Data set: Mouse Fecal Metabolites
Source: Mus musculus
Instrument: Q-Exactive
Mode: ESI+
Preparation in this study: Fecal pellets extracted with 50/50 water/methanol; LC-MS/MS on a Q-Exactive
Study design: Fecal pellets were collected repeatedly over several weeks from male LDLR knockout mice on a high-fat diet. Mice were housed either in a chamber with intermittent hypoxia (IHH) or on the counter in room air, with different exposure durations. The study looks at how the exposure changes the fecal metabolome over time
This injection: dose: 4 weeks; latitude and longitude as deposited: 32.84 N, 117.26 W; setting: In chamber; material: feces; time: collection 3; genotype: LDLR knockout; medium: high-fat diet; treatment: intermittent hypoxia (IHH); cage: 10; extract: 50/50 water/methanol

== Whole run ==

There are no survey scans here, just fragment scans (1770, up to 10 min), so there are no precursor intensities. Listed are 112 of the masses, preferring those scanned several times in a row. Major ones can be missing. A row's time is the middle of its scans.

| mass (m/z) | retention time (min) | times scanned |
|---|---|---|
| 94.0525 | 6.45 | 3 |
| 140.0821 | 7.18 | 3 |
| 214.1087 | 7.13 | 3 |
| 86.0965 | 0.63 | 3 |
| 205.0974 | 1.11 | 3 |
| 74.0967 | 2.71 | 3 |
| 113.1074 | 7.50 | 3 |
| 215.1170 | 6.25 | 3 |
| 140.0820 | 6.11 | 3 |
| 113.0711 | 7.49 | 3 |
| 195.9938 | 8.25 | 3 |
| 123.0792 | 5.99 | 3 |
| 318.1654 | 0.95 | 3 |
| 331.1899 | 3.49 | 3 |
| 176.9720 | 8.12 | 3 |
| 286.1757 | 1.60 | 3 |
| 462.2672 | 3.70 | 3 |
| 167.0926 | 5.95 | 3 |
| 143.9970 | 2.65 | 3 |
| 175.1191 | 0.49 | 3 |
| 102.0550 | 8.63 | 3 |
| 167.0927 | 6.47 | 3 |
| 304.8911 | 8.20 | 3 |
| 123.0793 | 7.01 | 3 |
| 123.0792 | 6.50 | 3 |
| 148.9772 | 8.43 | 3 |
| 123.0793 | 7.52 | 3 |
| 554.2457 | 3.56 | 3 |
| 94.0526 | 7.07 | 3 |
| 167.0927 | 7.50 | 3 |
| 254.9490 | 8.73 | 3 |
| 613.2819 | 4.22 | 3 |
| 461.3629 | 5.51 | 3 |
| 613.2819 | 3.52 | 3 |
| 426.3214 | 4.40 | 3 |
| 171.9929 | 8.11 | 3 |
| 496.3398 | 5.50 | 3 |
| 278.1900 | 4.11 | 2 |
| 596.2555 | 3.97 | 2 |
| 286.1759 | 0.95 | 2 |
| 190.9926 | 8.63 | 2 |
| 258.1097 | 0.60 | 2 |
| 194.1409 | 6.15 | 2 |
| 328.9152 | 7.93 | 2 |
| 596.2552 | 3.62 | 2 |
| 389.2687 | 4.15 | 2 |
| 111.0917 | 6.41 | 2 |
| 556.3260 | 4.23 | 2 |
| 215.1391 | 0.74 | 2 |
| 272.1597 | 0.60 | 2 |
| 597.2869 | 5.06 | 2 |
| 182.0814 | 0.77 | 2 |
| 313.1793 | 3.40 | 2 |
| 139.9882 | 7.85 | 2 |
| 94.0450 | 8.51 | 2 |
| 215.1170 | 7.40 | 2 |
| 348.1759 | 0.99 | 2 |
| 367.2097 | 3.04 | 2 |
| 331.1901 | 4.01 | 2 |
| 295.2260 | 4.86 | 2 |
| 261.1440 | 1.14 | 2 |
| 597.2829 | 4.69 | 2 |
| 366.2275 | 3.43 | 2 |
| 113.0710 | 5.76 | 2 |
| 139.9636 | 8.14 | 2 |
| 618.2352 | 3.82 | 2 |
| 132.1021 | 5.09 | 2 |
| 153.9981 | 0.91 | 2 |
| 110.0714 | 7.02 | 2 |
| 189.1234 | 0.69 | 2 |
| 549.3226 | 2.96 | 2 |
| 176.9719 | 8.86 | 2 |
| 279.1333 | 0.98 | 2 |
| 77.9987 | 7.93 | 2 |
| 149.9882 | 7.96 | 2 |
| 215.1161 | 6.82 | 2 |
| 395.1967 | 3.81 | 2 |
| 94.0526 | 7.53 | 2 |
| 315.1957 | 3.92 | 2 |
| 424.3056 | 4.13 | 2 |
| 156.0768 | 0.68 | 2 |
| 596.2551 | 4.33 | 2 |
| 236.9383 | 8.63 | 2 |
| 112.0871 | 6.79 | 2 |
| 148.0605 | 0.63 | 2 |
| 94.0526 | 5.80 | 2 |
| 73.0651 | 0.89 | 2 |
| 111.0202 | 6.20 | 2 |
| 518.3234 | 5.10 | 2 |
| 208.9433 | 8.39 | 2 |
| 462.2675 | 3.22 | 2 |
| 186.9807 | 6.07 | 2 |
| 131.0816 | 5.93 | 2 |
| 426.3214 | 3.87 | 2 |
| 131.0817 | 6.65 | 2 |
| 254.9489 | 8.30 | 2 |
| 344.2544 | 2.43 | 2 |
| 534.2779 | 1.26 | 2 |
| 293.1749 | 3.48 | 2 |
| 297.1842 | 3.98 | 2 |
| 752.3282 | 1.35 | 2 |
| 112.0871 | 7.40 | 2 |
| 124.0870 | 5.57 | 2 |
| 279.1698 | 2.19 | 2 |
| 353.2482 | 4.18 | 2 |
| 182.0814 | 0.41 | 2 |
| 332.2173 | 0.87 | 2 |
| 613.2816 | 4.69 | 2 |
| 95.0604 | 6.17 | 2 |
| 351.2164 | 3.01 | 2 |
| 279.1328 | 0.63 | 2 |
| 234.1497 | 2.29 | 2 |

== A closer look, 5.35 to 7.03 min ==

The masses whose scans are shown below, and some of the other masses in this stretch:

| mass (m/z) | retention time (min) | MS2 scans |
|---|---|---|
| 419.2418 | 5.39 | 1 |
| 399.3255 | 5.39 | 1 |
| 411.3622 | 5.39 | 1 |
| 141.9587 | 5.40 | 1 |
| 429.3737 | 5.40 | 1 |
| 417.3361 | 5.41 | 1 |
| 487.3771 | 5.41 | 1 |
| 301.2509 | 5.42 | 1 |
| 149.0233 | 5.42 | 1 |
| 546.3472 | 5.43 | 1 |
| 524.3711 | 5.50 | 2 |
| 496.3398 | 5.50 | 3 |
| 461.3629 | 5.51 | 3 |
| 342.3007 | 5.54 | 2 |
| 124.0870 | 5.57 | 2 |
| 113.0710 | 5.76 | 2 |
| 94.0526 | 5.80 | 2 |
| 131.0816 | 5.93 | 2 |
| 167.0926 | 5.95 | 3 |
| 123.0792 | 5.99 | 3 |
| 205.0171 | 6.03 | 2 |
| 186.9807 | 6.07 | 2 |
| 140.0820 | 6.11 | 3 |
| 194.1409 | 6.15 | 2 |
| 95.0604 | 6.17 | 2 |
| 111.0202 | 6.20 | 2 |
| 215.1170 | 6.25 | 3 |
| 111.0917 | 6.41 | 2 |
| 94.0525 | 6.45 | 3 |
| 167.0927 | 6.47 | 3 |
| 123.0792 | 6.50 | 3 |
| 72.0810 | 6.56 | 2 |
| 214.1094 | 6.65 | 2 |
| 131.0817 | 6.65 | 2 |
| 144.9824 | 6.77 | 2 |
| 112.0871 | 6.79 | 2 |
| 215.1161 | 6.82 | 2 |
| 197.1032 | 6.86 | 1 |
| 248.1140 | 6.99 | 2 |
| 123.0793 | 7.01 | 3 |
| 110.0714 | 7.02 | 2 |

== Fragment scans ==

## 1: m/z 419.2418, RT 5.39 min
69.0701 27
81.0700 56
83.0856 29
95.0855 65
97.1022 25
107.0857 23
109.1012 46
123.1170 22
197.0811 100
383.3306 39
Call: Fragments with one fitting formula: 123.1170 C9H15+, 109.1012 C8H13+, 107.0857 C8H11+, 97.1022 C7H13+, 95.0855 C7H11+, 83.0856 C6H11+, 81.0700 C6H9+, 69.0701 C5H9+. Formula: undetermined. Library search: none.

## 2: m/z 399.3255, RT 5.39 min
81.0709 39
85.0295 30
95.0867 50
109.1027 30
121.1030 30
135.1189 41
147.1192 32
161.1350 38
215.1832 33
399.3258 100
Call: Tentative composition C27H43O2+. This scan alone may not settle the call. Some main peaks are unassigned, so the spectrum may be mixed.

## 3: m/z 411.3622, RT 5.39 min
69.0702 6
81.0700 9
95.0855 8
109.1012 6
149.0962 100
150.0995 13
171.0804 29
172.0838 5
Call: Tentative composition C29H47O+.
Assigned peaks: 69.0702 C5H9+; 81.0700 C6H9+; 95.0855 C7H11+; 109.1012 C8H13+; 149.0962 C10H13O+; 171.0804 C12H11O+
Possible structures (probability): CC(C)=CCCC(C)CCCC(C)=CCCC1(C)CCc2cc(C)c(C)c(C)c2O1 as [M+H]+ (0.07); CC(C)=CCCC(C)=CCCC(C)CCCC1(C)CCc2c(C)cc(C)c(C)c2O1 as [M+H]+ (in silico) (0.04); CC(C)=CCCC(C)CCCC(C)CCCC1(C)CCc2c(C)c(O)c(C)c(C)c2O1 as [M+H-H2O]+ (0.03); something else (0.86)

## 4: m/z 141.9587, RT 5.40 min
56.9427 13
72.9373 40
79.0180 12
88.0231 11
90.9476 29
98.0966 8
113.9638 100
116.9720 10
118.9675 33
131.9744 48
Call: Reads as inorganic or metal-containing ion.

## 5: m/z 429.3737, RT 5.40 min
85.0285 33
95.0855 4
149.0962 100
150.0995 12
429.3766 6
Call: Likely formula C29H48O2 ([M+H]+, ion C29H49O2+). Class: Prenol lipids.
Assigned peaks: 85.0285 C4H5O2+; 95.0855 C7H11+; 149.0962 C10H13O+; 429.3766 C29H49O2+ (precursor)
Possible structures for C29H48O2 [M+H]+ (probability): CC(=CCCC(C)CCCC1(C)CCc2c(C)c(O)c(C)c(C)c2O1)CCCC(C)C (0.10); Cc1cc(C)c2c(c1C)OC(C)(CCCC(C)CCCC(C)CCCC1(C)CO1)CC2 (in silico) (0.03); something else (0.87)

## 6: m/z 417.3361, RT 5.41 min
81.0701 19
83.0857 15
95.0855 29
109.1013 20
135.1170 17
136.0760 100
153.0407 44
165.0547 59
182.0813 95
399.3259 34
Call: Ion formula C27H45O3+; adduct and structure open.
Assigned peaks: 81.0701 C6H9+; 83.0857 C6H11+; 95.0855 C7H11+; 109.1013 C8H13+; 135.1170 C10H15+; 165.0547 C9H9O3+; 399.3259 C27H43O2+ (loss of H2O)
Possible structures (probability): Calcitriol, C=C1C(=CC=C2CCCC3(C)C2CCC3C(C)CCCC(C)(C)O)CC(O)CC1O as [M+H]+ (0.07); 3-hydroxy-5-cholestenoic acid, CC(CCCC(C)C1CCC2C3CC=C4CC(O)CCC4(C)C3CCC12C)C(=O)O as [M+H]+ (0.06); CC(CCC(O)C(C)C(=O)O)C1CCC2C3CCC4CC(O)CCC4(C)C3CCC12C as [M+H-H2O]+ (0.03); something else (0.84)

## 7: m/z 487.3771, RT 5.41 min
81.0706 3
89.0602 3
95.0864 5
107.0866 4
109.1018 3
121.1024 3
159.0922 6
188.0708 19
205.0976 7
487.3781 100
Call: Fragments with one fitting formula: 121.1024 C9H13+, 109.1018 C8H13+, 107.0866 C8H11+, 95.0864 C7H11+, 89.0602 C4H9O2+, 81.0706 C6H9+. Commonly read as 89.0602 (polyethylene glycol unit), though other structures fit. Formula: undetermined. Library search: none.

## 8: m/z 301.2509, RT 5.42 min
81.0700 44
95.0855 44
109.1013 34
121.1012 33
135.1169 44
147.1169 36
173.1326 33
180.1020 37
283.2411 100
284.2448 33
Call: Mass differences fit H2O to 283.2411. Fragments with one fitting formula: 173.1326 C13H17+, 147.1169 C11H15+, 135.1169 C10H15+, 121.1012 C9H13+, 109.1013 C8H13+, 95.0855 C7H11+, 81.0700 C6H9+. Formula: undetermined. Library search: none.

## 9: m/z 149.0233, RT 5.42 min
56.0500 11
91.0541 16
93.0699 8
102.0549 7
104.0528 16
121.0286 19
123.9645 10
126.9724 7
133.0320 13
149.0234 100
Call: Tentative composition C8H5O3+.

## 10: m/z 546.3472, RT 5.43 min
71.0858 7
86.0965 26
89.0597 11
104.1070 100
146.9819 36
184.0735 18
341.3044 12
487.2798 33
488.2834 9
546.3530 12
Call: Fragments with one fitting formula: 104.1070 C5H14NO+, 89.0597 C4H9O2+, 86.0965 C5H12N+, 71.0858 C5H11+. Commonly read as 104.1070 (choline), though other structures fit. Formula: undetermined. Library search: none.

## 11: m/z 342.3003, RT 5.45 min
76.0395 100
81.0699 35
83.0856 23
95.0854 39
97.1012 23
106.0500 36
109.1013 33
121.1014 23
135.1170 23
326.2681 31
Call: Likely N-octadecanoyl-glycine, CCCCCCCCCCCCCCCCCC(=O)NCC(=O)O or a close isomer (C20H39NO3, [M+H]+).
Assigned peaks: 76.0395 C2H6NO2+; 81.0699 C6H9+; 83.0856 C6H11+; 95.0854 C7H11+; 97.1012 C7H13+; 106.0500 C3H8NO3+; 109.1013 C8H13+; 121.1014 C9H13+; 135.1170 C10H15+; 326.2681 C19H36NO3+ (loss of CH4)
Possible structures for C20H39NO3 [M+H]+ (probability): N-octadecanoyl-glycine, CCCCCCCCCCCCCCCCCC(=O)NCC(=O)O (0.48); N-(2-hydroxyacetyl)octadecanamide, CCCCCCCCCCCCCCCCCC(=O)NC(=O)CO (0.04); something else (0.48)

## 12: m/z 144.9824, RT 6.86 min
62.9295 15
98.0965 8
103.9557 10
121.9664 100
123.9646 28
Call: Reads as inorganic or metal-containing ion.

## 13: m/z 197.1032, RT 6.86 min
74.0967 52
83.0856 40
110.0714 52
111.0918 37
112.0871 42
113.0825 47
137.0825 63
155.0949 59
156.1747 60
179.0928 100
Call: Likely formula C8H12N4O2 ([M+H]+, ion C8H13N4O2+). This scan alone may not settle the call.
Assigned peaks: 83.0856 C6H11+; 110.0714 C5H8N3+ (loss of C3H5NO2); 111.0918 C6H11N2+ (loss of C2H2N2O2); 112.0871 C5H10N3+ (loss of C3H3NO2); 113.0825 C4H9N4+ (loss of C4H4O2); 137.0825 C6H9N4+ (loss of C2H4O2); 179.0928 C8H11N4O+ (loss of H2O)

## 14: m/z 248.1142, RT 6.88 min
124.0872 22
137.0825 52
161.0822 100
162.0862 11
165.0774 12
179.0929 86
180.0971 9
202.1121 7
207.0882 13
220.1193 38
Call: Tentative composition C11H14N5O2+.
Assigned peaks: 124.0872 C6H10N3+; 137.0825 C6H9N4+; 161.0822 C8H9N4+ (loss of C3H5NO2); 165.0774 C7H9N4O+ (loss of C4H5NO); 179.0929 C8H11N4O+ (loss of C3H3NO); 207.0882 C9H11N4O2+ (loss of C2H3N); 220.1193 C10H14N5O+ (loss of CO)

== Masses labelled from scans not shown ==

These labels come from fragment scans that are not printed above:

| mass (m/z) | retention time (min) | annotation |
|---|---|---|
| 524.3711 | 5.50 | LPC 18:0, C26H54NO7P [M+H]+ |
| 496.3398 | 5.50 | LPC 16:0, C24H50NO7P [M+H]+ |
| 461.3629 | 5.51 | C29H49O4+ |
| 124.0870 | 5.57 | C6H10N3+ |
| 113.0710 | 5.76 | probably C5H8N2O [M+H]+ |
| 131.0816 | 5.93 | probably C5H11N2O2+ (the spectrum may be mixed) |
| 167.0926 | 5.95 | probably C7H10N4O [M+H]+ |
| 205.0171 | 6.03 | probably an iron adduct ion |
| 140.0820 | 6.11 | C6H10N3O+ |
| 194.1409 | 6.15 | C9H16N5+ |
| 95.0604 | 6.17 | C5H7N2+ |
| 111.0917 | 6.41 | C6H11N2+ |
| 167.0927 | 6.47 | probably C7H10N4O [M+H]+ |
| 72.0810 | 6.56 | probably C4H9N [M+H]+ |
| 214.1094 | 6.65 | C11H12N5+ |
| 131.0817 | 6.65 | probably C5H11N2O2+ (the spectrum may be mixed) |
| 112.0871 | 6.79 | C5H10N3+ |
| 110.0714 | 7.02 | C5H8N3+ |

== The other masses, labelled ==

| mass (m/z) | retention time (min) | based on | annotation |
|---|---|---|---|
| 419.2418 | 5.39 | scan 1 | no label |
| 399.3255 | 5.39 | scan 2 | tentatively C27H43O2+ (the spectrum may be mixed) |
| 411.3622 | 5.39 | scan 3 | tentatively C29H47O+ |
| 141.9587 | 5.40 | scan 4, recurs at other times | probably an inorganic or metal-containing ion (perhaps background, or a peak's tail) |
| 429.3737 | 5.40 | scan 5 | probably C29H48O2 [M+H]+ |
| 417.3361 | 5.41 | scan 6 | C27H45O3+ |
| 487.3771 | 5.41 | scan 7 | no label |
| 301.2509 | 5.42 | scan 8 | no label |
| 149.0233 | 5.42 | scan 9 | tentatively C8H5O3+ |
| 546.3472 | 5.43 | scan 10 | no label |
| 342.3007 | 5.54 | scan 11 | likely N-octadecanoyl-glycine or an isomer, C20H39NO3 [M+H]+ |
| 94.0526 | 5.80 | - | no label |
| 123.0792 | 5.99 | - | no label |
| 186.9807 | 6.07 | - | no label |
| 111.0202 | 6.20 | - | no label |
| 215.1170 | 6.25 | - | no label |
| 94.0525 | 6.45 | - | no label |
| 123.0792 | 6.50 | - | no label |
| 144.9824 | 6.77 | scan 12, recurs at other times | probably an inorganic or metal-containing ion (perhaps background, or a peak's tail) |
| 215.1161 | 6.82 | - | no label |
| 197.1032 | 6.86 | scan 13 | probably C8H12N4O2 [M+H]+ |
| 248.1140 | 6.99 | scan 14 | tentatively C11H14N5O2+ |
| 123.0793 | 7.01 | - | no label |